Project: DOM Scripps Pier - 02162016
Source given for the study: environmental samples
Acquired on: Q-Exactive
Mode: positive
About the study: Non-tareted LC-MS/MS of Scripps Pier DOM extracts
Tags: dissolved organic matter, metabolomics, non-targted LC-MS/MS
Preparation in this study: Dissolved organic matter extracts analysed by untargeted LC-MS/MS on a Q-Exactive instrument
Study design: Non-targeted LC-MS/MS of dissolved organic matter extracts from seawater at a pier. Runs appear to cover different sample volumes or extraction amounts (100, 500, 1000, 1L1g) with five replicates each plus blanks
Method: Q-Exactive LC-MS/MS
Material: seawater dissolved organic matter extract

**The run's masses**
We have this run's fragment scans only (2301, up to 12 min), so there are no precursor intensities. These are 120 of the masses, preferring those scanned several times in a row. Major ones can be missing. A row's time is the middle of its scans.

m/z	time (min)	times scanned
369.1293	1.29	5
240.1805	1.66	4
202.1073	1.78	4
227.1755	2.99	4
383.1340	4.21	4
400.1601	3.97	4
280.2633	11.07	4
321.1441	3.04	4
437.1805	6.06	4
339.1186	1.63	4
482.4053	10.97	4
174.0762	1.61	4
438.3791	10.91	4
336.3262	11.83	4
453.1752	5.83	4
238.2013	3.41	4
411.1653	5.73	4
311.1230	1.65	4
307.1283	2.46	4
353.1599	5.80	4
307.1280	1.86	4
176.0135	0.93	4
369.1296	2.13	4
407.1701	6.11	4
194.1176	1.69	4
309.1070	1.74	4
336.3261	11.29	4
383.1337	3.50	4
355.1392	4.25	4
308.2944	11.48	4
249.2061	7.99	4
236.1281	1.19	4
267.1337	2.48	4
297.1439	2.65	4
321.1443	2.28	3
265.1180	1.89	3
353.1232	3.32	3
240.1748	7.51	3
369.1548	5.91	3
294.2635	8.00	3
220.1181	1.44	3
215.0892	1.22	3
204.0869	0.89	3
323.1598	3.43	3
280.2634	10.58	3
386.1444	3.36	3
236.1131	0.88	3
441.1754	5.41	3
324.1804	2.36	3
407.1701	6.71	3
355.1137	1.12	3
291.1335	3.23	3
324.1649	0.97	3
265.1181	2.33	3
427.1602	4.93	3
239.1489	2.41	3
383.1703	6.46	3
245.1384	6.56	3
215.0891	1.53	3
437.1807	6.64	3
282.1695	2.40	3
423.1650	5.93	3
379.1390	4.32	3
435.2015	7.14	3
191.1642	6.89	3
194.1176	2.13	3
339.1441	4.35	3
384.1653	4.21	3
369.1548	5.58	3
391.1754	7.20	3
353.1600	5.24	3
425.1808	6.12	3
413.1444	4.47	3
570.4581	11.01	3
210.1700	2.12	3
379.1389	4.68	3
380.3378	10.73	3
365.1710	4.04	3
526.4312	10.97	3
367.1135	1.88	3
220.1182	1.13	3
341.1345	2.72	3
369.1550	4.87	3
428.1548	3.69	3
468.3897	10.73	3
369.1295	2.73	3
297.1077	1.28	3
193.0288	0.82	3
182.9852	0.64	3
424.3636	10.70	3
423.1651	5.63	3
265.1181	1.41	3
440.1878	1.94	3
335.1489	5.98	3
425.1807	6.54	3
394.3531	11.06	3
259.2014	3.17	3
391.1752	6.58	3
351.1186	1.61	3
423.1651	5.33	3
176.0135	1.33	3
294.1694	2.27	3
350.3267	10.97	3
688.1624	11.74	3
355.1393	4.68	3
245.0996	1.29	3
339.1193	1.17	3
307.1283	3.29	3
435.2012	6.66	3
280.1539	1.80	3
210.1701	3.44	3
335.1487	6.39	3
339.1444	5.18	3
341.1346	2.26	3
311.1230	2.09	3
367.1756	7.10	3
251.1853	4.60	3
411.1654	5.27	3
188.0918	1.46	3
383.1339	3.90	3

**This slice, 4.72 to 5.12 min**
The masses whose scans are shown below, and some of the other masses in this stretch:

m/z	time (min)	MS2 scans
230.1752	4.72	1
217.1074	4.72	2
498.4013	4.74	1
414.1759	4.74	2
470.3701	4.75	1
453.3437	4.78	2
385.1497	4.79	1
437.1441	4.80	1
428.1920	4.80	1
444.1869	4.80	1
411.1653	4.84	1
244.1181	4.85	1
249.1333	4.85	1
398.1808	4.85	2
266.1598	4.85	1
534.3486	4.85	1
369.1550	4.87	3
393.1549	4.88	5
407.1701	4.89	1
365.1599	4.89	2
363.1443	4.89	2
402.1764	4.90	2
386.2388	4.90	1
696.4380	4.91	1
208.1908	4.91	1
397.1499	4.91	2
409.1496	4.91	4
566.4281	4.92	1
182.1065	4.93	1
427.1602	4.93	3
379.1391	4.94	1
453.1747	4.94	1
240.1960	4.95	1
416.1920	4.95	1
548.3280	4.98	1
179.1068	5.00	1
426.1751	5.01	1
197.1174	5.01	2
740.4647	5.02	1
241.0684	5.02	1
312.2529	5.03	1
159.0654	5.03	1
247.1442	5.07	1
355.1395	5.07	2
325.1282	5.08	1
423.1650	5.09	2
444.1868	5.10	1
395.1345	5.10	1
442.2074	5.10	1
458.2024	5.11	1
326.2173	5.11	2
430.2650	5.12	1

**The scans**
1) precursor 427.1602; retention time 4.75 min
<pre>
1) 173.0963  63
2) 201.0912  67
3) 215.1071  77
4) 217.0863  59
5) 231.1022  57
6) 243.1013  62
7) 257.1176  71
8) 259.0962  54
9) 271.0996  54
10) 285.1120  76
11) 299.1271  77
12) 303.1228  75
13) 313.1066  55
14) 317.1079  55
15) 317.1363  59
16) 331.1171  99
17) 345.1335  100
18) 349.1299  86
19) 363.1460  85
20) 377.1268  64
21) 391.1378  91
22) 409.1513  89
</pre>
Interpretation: The ion is C20H27O10+. Estimated probability 1.00.
Peak formulas, by exact mass:
- m/z 173.0963 C12H13O+
- m/z 201.0912 C13H13O2+
- m/z 215.1071 C14H15O2+
- m/z 217.0863 C13H13O3+
- m/z 231.1022 C14H15O3+
- m/z 243.1013 C15H15O3+
- m/z 257.1176 C16H17O3+
- m/z 259.0962 C15H15O4+
- m/z 285.1120 C17H17O4+
- m/z 299.1271 C18H19O4+
- m/z 303.1228 C17H19O5+
- m/z 313.1066 C18H17O5+
- m/z 331.1171 C18H19O6+
- m/z 345.1335 C19H21O6+
- m/z 349.1299 C18H21O7+
- m/z 391.1378 C20H23O8+
- m/z 409.1513 C20H25O9+

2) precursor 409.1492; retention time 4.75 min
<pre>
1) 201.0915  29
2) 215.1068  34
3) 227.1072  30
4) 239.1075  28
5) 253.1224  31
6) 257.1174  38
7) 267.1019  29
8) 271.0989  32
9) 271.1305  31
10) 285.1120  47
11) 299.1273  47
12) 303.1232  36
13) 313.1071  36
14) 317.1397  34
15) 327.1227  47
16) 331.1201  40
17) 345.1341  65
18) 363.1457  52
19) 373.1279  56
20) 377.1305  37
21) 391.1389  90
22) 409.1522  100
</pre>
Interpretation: Likely formula C20H24O9 ([M+H]+, ion C20H25O9+). Estimated probability 0.91.
Peak formulas, by exact mass:
- m/z 201.0915 C13H13O2+
- m/z 215.1068 C14H15O2+
- m/z 227.1072 C15H15O2+
- m/z 239.1075 C16H15O2+
- m/z 253.1224 C17H17O2+
- m/z 257.1174 C16H17O3+
- m/z 267.1019 C17H15O3+
- m/z 285.1120 C17H17O4+
- m/z 299.1273 C18H19O4+
- m/z 303.1232 C17H19O5+
- m/z 313.1071 C18H17O5+
- m/z 317.1397 C18H21O5+
- m/z 327.1227 C19H19O5+
- m/z 345.1341 C19H21O6+
- m/z 373.1279 C20H21O7+
- m/z 391.1389 C20H23O8+
- m/z 409.1522 C20H25O9+ (precursor)
Candidates for C20H24O9 [M+H]+, with the chance of each:
- Eurycomanone, C=C1C(O)C2(O)OCC34C(CC5C(C)=CC(=O)C(O)C5(C)C23)OC(=O)C(O)C14O: 10%
- CC1C(=O)OC2C(O)C34C5CC(C(C)(C)C)C36CC(=O)OC6OC4(C(=O)O5)C12O: 8%
- CC1=CC(=O)C(O)C2(C)C1CC1OC(=O)C(O)C3(O)C(C)C4(O)C(=O)OCC13C42: 3%
- something else: 79%

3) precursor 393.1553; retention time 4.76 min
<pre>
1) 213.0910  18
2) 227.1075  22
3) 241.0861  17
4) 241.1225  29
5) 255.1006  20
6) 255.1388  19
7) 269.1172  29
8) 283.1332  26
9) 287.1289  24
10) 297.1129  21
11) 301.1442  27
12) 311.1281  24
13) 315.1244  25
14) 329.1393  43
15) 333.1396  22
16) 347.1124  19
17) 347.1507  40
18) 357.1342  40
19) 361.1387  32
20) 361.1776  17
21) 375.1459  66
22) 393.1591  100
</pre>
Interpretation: Losses from the precursor: H2O to 375.1459, 2 H2O to 357.1342, CH2O2 to 347.1507, CH2O2 + H2O to 329.1393. Candidate ion formulas, none certain: C21H21N4O4+, score 0.09. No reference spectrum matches.

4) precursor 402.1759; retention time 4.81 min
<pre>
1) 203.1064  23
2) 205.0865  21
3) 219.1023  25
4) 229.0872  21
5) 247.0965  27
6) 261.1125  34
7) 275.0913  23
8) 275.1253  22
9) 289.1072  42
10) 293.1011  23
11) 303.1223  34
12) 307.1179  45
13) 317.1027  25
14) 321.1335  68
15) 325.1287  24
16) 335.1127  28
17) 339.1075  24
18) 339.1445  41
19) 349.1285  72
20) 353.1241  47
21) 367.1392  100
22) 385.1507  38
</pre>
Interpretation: The ion is C18H28NO9+. Estimated probability 1.00.
Peak formulas, by exact mass:
- m/z 203.1064 C13H15O2+
- m/z 205.0865 C12H13O3+
- m/z 219.1023 C13H15O3+
- m/z 261.1125 C15H17O4+
- m/z 275.0913 C15H15O5+
- m/z 289.1072 C16H17O5+
- m/z 303.1223 C17H19O5+
- m/z 307.1179 C16H19O6+
- m/z 317.1027 C17H17O6+
- m/z 321.1335 C17H21O6+
- m/z 325.1287 C16H21O7+
- m/z 335.1127 C17H19O7+
- m/z 339.1075 C16H19O8+
- m/z 339.1445 C17H23O7+
- m/z 349.1285 C18H21O7+
- m/z 353.1241 C17H21O8+
- m/z 367.1392 C18H23O8+
- m/z 385.1507 C18H25O9+

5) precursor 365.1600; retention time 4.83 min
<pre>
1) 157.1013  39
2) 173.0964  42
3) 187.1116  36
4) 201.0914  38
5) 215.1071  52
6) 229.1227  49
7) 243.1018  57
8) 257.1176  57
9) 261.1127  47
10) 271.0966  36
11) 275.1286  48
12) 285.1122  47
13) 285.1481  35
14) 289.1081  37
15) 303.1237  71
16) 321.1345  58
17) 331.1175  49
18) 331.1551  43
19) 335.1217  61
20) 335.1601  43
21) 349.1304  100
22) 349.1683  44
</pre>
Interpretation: Likely formula C19H24O7 ([M+H]+, ion C19H25O7+). Estimated probability 0.84.
Peak formulas, by exact mass:
- m/z 157.1013 C12H13+
- m/z 173.0964 C12H13O+
- m/z 187.1116 C13H15O+
- m/z 201.0914 C13H13O2+
- m/z 215.1071 C14H15O2+
- m/z 229.1227 C15H17O2+
- m/z 243.1018 C15H15O3+
- m/z 257.1176 C16H17O3+
- m/z 261.1127 C15H17O4+
- m/z 271.0966 C16H15O4+
- m/z 275.1286 C16H19O4+
- m/z 285.1122 C17H17O4+
- m/z 285.1481 C18H21O3+
- m/z 289.1081 C16H17O5+
- m/z 303.1237 C17H19O5+
- m/z 321.1345 C17H21O6+
- m/z 331.1175 C18H19O6+

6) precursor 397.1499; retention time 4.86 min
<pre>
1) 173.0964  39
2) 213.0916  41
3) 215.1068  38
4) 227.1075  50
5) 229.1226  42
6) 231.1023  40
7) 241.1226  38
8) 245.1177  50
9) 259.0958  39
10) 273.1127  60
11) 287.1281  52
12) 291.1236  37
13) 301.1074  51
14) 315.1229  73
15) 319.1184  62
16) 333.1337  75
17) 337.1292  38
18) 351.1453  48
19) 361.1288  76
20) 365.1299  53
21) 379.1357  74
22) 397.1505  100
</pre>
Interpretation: Likely formula C19H24O9 ([M+H]+, ion C19H25O9+). Estimated probability 0.95.
Peak formulas, by exact mass:
- m/z 173.0964 C12H13O+
- m/z 213.0916 C14H13O2+
- m/z 215.1068 C14H15O2+
- m/z 227.1075 C15H15O2+
- m/z 229.1226 C15H17O2+
- m/z 231.1023 C14H15O3+
- m/z 241.1226 C16H17O2+
- m/z 245.1177 C15H17O3+
- m/z 273.1127 C16H17O4+
- m/z 287.1281 C17H19O4+
- m/z 291.1236 C16H19O5+
- m/z 301.1074 C17H17O5+
- m/z 315.1229 C18H19O5+
- m/z 319.1184 C17H19O6+
- m/z 333.1337 C18H21O6+
- m/z 337.1292 C17H21O7+
- m/z 351.1453 C18H23O7+
- m/z 361.1288 C19H21O7+
- m/z 397.1505 C19H25O9+ (precursor)

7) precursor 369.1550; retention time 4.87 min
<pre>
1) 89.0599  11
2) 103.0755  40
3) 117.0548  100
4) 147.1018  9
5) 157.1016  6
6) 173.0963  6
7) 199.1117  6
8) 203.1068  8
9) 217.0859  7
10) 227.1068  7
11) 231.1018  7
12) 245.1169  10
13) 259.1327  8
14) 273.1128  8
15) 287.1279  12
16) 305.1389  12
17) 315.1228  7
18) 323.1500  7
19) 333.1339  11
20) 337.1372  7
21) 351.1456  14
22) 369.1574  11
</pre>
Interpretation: Ion formula probably C18H25O8+. Estimated probability 0.88.
Peak formulas, by exact mass:
- m/z 89.0599 C4H9O2+
- m/z 103.0755 C5H11O2+
- m/z 117.0548 C5H9O3+
- m/z 147.1018 C7H15O3+
- m/z 157.1016 C12H13+
- m/z 173.0963 C12H13O+
- m/z 199.1117 C14H15O+
- m/z 203.1068 C13H15O2+
- m/z 217.0859 C13H13O3+
- m/z 227.1068 C15H15O2+
- m/z 231.1018 C14H15O3+
- m/z 245.1169 C15H17O3+
- m/z 259.1327 C16H19O3+
- m/z 273.1128 C16H17O4+
- m/z 287.1279 C17H19O4+
- m/z 305.1389 C17H21O5+
- m/z 315.1228 C18H19O5+
- m/z 323.1500 C17H23O6+
- m/z 333.1339 C18H21O6+
- m/z 351.1456 C18H23O7+
- m/z 369.1574 C18H25O8+ (precursor)

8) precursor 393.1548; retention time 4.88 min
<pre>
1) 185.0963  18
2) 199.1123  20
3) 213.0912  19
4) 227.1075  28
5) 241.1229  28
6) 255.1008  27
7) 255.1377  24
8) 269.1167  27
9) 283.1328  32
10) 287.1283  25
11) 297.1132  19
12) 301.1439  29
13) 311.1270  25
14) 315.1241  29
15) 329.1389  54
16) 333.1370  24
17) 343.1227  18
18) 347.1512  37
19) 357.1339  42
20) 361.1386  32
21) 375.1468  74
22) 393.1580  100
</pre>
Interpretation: Losses from the precursor: 2 H2O to 357.1339, CH2O2 + H2O to 329.1389, C6H12O6 to 213.0912. No confident formula. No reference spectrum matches.

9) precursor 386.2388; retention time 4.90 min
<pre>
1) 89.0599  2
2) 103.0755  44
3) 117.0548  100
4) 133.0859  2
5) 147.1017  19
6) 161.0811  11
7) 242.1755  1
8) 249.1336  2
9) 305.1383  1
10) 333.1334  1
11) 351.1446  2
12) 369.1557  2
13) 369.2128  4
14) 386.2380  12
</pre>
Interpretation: Tentatively COCCOCCOCCOCCOCCOCCOCC(=O)OC (C16H32O9, [M+NH4]+). Estimated probability 0.68. Likely class: Carboxylic acids and derivatives.
Peak formulas, by exact mass:
- m/z 103.0755 C5H11O2+
- m/z 117.0548 C5H9O3+
- m/z 147.1017 C7H15O3+
- m/z 161.0811 C7H13O4+
- m/z 386.2380 C16H36NO9+ (precursor)
Candidates for C16H32O9 [M+NH4]+, with the chance of each:
- COCCOCCOCCOCCOCCOCCOCC(=O)OC: 68%
- COCCOCCOCCOCCOCCOCCOCCC(=O)O: 3%
- something else: 29%

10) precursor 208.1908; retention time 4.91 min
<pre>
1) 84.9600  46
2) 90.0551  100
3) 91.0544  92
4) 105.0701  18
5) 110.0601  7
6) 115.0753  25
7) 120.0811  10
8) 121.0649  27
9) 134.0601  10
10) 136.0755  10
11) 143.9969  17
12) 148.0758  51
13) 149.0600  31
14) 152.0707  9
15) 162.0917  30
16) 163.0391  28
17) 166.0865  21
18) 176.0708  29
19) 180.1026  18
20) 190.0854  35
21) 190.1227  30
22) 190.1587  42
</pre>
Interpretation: Ion formula probably C10H26NO3+. The call may need more than this one scan.

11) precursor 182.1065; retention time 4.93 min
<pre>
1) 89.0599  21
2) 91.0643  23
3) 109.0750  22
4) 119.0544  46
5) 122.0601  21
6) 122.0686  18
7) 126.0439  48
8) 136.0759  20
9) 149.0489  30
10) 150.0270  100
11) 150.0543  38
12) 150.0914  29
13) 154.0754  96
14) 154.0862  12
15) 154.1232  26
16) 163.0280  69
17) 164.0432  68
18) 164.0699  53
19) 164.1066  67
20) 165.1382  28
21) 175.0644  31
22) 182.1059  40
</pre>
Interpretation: Losses from the precursor: C2H4 to 154.0754, C4H8 to 126.0439. Low-mass fragments fit 154.0862 C8H12NO2+, 150.0914 C9H12NO+, 136.0759 C8H10NO+, 122.0601 C7H8NO+. Often a marker: 136.0759 (tyrosine immonium); isomers are possible. No confident formula. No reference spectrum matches.

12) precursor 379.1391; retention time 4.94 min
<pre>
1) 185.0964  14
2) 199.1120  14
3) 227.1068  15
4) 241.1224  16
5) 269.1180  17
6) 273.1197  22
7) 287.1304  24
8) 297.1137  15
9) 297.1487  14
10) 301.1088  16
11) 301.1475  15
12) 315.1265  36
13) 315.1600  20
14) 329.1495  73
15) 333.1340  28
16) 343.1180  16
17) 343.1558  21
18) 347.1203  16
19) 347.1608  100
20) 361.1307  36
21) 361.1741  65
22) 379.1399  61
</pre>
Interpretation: The ion is C19H23O8+. A better scan would help confirm this.

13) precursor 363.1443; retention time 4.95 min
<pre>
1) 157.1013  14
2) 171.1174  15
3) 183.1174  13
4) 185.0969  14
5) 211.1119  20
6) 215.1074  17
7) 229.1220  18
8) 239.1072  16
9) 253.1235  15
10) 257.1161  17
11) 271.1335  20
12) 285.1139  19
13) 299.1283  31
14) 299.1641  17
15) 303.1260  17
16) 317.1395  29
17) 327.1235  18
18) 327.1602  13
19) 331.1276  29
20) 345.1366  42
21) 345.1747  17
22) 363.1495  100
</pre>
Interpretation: Losses from the precursor: 2 H2O to 327.1235, CH2O2 to 317.1395, CH2O2 + H2O to 299.1283. Low-mass fragments fit 171.1174 C13H15+, 157.1013 C12H13+. No confident formula. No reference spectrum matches.

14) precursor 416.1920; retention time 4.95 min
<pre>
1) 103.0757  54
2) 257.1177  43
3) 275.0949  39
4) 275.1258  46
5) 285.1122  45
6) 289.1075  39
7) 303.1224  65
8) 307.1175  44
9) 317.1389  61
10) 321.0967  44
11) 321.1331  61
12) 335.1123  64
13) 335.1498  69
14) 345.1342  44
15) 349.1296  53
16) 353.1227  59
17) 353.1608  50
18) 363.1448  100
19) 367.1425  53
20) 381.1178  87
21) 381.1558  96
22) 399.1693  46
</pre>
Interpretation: Likely formula C19H26O9 ([M+NH4]+, ion C19H30NO9+). Estimated probability 0.94.
Peak formulas, by exact mass:
- m/z 103.0757 C5H11O2+
- m/z 257.1177 C16H17O3+
- m/z 285.1122 C17H17O4+
- m/z 289.1075 C16H17O5+
- m/z 303.1224 C17H19O5+
- m/z 307.1175 C16H19O6+
- m/z 317.1389 C18H21O5+
- m/z 321.0967 C16H17O7+
- m/z 321.1331 C17H21O6+
- m/z 335.1123 C17H19O7+
- m/z 335.1498 C18H23O6+
- m/z 345.1342 C19H21O6+
- m/z 349.1296 C18H21O7+
- m/z 353.1227 C17H21O8+
- m/z 353.1608 C18H25O7+
- m/z 363.1448 C19H23O7+
- m/z 381.1558 C19H25O8+

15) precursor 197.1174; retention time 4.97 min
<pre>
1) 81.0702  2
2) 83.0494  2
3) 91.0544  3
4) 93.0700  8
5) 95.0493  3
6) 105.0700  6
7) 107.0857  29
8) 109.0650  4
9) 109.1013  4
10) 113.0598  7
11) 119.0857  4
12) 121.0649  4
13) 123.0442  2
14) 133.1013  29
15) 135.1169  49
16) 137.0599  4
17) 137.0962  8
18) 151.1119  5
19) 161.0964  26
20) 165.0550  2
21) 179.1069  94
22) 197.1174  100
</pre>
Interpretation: Loliolide, C11H16O3, [M+H]+, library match (level 2). SMILES CC1(C)CC(O)CC2(C)OC(=O)C=C12.
Peak formulas, by exact mass:
- m/z 81.0702 C6H9+
- m/z 83.0494 C5H7O+
- m/z 91.0544 C7H7+
- m/z 93.0700 C7H9+
- m/z 95.0493 C6H7O+
- m/z 105.0700 C8H9+
- m/z 107.0857 C8H11+
- m/z 109.0650 C7H9O+
- m/z 109.1013 C8H13+
- m/z 113.0598 C6H9O2+
- m/z 119.0857 C9H11+
- m/z 121.0649 C8H9O+
- m/z 123.0442 C7H7O2+
- m/z 133.1013 C10H13+
- m/z 135.1169 C10H15+
- m/z 137.0599 C8H9O2+
- m/z 137.0962 C9H13O+
- m/z 151.1119 C10H15O+
- m/z 161.0964 C11H13O+
- m/z 179.1069 C11H15O2+
- m/z 197.1174 C11H17O3+ (precursor)

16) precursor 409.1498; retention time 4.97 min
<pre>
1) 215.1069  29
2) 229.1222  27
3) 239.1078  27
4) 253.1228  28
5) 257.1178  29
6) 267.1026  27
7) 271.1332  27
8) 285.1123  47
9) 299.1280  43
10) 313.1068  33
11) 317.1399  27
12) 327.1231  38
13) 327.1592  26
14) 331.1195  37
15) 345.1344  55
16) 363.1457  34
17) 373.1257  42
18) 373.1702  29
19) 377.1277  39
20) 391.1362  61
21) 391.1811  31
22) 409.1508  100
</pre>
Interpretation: Likely formula C20H24O9 ([M+H]+, ion C20H25O9+). Estimated probability 0.90.
Peak formulas, by exact mass:
- m/z 215.1069 C14H15O2+
- m/z 229.1222 C15H17O2+
- m/z 239.1078 C16H15O2+
- m/z 253.1228 C17H17O2+
- m/z 257.1178 C16H17O3+
- m/z 267.1026 C17H15O3+
- m/z 271.1332 C17H19O3+
- m/z 285.1123 C17H17O4+
- m/z 299.1280 C18H19O4+
- m/z 313.1068 C18H17O5+
- m/z 317.1399 C18H21O5+
- m/z 327.1231 C19H19O5+
- m/z 345.1344 C19H21O6+
- m/z 409.1508 C20H25O9+ (precursor)

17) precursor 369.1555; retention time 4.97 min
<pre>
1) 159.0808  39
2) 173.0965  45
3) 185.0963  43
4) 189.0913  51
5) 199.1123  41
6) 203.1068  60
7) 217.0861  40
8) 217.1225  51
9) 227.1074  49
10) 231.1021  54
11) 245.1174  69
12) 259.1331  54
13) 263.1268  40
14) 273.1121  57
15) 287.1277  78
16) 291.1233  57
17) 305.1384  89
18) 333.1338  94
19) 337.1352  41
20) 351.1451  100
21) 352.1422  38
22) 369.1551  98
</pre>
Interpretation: Likely formula C18H24O8 ([M+H]+, ion C18H25O8+). Estimated probability 0.86.
Peak formulas, by exact mass:
- m/z 159.0808 C11H11O+
- m/z 173.0965 C12H13O+
- m/z 185.0963 C13H13O+
- m/z 189.0913 C12H13O2+
- m/z 199.1123 C14H15O+
- m/z 203.1068 C13H15O2+
- m/z 217.0861 C13H13O3+
- m/z 217.1225 C14H17O2+
- m/z 227.1074 C15H15O2+
- m/z 231.1021 C14H15O3+
- m/z 245.1174 C15H17O3+
- m/z 259.1331 C16H19O3+
- m/z 273.1121 C16H17O4+
- m/z 287.1277 C17H19O4+
- m/z 291.1233 C16H19O5+
- m/z 305.1384 C17H21O5+
- m/z 333.1338 C18H21O6+
- m/z 351.1451 C18H23O7+
- m/z 369.1551 C18H25O8+ (precursor)

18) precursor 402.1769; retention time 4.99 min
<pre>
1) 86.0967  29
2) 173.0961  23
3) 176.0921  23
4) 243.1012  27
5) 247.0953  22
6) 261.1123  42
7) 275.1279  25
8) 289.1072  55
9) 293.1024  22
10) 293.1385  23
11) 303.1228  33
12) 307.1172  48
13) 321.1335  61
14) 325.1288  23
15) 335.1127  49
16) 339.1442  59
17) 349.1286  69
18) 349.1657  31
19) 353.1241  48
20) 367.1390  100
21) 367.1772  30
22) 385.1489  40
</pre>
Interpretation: The ion is C18H28NO9+. Estimated probability 1.00.
Peak formulas, by exact mass:
- m/z 173.0961 C12H13O+
- m/z 176.0921 C7H14NO4+
- m/z 243.1012 C15H15O3+
- m/z 261.1123 C15H17O4+
- m/z 275.1279 C16H19O4+
- m/z 289.1072 C16H17O5+
- m/z 293.1024 C15H17O6+
- m/z 293.1385 C16H21O5+
- m/z 303.1228 C17H19O5+
- m/z 307.1172 C16H19O6+
- m/z 321.1335 C17H21O6+
- m/z 325.1288 C16H21O7+
- m/z 335.1127 C17H19O7+
- m/z 339.1442 C17H23O7+
- m/z 349.1286 C18H21O7+
- m/z 353.1241 C17H21O8+
- m/z 367.1390 C18H23O8+
- m/z 385.1489 C18H25O9+

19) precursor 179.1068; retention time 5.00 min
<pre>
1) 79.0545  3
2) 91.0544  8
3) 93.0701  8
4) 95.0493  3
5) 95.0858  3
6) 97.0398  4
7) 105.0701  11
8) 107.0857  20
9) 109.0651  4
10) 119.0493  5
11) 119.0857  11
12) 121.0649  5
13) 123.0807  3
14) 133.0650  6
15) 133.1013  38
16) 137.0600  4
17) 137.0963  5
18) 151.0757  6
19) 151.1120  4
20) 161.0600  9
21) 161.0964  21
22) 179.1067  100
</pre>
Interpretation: Comes out with scan 15, and together they fit one molecule, C11H16O3, as [M+H]+ there and [M+H-H2O]+ here. So this ion is probably C11H15O2+.
Peak formulas, by exact mass:
- m/z 79.0545 C6H7+
- m/z 91.0544 C7H7+
- m/z 93.0701 C7H9+
- m/z 95.0493 C6H7O+
- m/z 95.0858 C7H11+
- m/z 105.0701 C8H9+
- m/z 107.0857 C8H11+
- m/z 109.0651 C7H9O+
- m/z 119.0493 C8H7O+
- m/z 119.0857 C9H11+
- m/z 121.0649 C8H9O+
- m/z 123.0807 C8H11O+
- m/z 133.0650 C9H9O+
- m/z 133.1013 C10H13+
- m/z 137.0600 C8H9O2+
- m/z 137.0963 C9H13O+
- m/z 151.0757 C9H11O2+
- m/z 151.1120 C10H15O+
- m/z 161.0964 C11H13O+
- m/z 179.1067 C11H15O2+ (precursor)

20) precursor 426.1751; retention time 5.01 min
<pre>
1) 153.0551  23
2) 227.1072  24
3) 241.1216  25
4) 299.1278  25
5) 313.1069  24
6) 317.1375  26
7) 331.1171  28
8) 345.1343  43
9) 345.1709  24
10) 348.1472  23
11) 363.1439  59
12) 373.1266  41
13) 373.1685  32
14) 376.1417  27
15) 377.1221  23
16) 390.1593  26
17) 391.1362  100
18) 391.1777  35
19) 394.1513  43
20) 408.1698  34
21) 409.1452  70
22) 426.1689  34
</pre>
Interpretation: Low-mass fragments fit 153.0551 C8H9O3+. No confident formula. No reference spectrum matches.

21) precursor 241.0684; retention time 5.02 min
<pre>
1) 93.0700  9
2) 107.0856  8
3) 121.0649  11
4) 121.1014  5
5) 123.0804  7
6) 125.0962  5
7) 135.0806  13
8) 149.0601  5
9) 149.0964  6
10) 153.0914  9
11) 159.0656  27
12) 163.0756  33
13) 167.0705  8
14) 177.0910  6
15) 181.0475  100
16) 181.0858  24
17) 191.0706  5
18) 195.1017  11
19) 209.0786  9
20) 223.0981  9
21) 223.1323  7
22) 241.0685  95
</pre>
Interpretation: [M+Na]+ of C9H14O6; a weak lead is triacetin, CC(=O)OCC(COC(C)=O)OC(C)=O or something close to it. Estimated probability 0.62.
Peak formulas, by exact mass:
- m/z 93.0700 C7H9+
- m/z 121.0649 C8H9O+
- m/z 123.0804 C8H11O+
- m/z 149.0601 C9H9O2+
- m/z 159.0656 C7H11O4+
- m/z 167.0705 C9H11O3+
- m/z 181.0475 C7H10NaO4+
- m/z 241.0685 C9H14NaO6+ (precursor)

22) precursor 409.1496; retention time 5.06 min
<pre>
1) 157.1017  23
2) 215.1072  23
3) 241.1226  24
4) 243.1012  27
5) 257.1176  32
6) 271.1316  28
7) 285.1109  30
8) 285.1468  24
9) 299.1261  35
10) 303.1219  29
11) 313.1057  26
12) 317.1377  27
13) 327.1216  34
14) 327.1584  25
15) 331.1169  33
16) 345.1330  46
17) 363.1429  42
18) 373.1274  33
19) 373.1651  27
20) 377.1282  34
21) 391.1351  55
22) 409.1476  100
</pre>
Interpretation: The ion is C20H25O9+. Estimated probability 0.99.
Peak formulas, by exact mass:
- m/z 157.1017 C12H13+
- m/z 215.1072 C14H15O2+
- m/z 241.1226 C16H17O2+
- m/z 243.1012 C15H15O3+
- m/z 257.1176 C16H17O3+
- m/z 303.1219 C17H19O5+
- m/z 317.1377 C18H21O5+
- m/z 331.1169 C18H19O6+
- m/z 345.1330 C19H21O6+
- m/z 363.1429 C19H23O7+
- m/z 373.1274 C20H21O7+
- m/z 409.1476 C20H25O9+ (precursor)

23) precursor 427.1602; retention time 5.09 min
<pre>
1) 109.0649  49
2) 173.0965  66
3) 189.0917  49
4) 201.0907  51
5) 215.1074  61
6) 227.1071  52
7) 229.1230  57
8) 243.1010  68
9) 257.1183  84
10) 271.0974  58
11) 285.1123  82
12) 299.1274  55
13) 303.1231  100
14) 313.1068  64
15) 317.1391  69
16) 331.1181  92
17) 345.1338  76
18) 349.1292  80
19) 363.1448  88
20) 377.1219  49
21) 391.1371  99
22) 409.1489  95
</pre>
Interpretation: Likely formula C20H26O10 ([M+H]+, ion C20H27O10+). Estimated probability 0.96.
Peak formulas, by exact mass:
- m/z 109.0649 C7H9O+
- m/z 173.0965 C12H13O+
- m/z 189.0917 C12H13O2+
- m/z 201.0907 C13H13O2+
- m/z 215.1074 C14H15O2+
- m/z 227.1071 C15H15O2+
- m/z 229.1230 C15H17O2+
- m/z 243.1010 C15H15O3+
- m/z 257.1183 C16H17O3+
- m/z 285.1123 C17H17O4+
- m/z 299.1274 C18H19O4+
- m/z 303.1231 C17H19O5+
- m/z 313.1068 C18H17O5+
- m/z 317.1391 C18H21O5+
- m/z 331.1181 C18H19O6+
- m/z 345.1338 C19H21O6+
- m/z 349.1292 C18H21O7+
- m/z 363.1448 C19H23O7+
- m/z 409.1489 C20H25O9+

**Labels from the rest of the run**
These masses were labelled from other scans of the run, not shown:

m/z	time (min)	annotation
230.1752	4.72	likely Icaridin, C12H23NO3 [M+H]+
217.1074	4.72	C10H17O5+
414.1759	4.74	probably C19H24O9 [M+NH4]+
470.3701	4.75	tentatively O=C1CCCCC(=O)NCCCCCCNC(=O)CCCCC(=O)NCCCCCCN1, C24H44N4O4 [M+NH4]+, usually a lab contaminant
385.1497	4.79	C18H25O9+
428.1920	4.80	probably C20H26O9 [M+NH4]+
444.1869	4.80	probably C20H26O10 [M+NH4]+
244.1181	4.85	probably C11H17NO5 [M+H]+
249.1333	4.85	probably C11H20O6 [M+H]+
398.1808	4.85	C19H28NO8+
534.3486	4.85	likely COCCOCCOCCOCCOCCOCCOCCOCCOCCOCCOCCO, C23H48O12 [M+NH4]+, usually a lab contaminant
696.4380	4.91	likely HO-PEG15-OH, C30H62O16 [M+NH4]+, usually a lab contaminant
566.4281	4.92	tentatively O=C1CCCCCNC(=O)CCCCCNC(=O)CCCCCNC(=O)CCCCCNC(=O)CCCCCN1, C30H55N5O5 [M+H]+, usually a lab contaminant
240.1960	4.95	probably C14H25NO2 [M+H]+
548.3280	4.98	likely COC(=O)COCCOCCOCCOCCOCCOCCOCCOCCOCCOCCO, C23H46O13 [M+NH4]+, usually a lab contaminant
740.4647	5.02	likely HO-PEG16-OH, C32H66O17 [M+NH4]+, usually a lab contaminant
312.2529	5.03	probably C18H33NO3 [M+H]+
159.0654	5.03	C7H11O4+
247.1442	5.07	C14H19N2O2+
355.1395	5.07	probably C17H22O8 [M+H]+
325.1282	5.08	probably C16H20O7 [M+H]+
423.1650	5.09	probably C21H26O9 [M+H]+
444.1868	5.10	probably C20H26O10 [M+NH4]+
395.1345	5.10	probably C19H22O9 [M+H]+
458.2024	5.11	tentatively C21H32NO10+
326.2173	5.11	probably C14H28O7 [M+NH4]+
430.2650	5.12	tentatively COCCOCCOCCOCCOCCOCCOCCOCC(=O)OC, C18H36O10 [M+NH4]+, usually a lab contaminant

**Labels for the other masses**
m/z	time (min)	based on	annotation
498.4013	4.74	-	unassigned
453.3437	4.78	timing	probably [M+H]+ of the molecule that gives 470.3701 (tentatively O=C1CCCCC(=O)NCCCCCCNC(=O)CCCCC(=O)NCCCCCCN1), usually a lab contaminant
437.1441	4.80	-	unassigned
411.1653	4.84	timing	probably [M+H]+ of the molecule that gives 428.1920 (C20H26O9)
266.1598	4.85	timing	probably [M+NH4]+ of the molecule that gives 249.1333 (C11H20O6)
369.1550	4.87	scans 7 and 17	probably C18H24O8 [M+H]+
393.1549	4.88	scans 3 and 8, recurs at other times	unassigned (perhaps background, or a peak's tail)
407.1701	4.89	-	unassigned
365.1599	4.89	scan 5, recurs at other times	probably C19H24O7 [M+H]+ (perhaps background, or a peak's tail)
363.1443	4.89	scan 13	unassigned
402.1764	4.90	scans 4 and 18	C18H28NO9+
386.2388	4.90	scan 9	tentatively COCCOCCOCCOCCOCCOCCOCC(=O)OC, C16H32O9 [M+NH4]+, usually a lab contaminant
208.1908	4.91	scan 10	tentatively C10H26NO3+
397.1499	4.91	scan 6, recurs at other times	probably C19H24O9 [M+H]+ (perhaps background, or a peak's tail)
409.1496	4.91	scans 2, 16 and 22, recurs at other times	probably C20H24O9 [M+H]+ (perhaps background, or a peak's tail)
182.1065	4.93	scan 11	unassigned
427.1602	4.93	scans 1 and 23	probably C20H26O10 [M+H]+
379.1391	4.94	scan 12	probably C19H23O8+
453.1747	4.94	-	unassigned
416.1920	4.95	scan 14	probably C19H26O9 [M+NH4]+
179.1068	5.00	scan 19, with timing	probably [M+H-H2O]+ of the molecule that gives 197.1174 (putatively Loliolide)
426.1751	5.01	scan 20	unassigned
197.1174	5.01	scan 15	putatively Loliolide, C11H16O3 [M+H]+
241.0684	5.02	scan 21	tentatively triacetin or an isomer, C9H14O6 [M+Na]+
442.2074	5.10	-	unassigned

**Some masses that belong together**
- At 4.75 min, 2 masses probably come from one molecule, tentatively O=C1CCCCC(=O)NCCCCCCNC(=O)CCCCC(=O)NCCCCCCN1 (C24H44N4O4), usually a lab contaminant: 470.3701 [M+NH4]+ and 453.3437 [M+H]+.
- At 4.80 min, 2 masses probably come from one molecule, C20H26O9: 428.1920 [M+NH4]+ and 411.1653 [M+H]+.
- At 4.85 min, 2 masses probably come from one molecule, C11H20O6: 249.1333 [M+H]+ and 266.1598 [M+NH4]+.
- At 5.01 min, 2 masses probably come from one molecule, putatively Loliolide (C11H16O3): 197.1174 [M+H]+ and 179.1068 [M+H-H2O]+.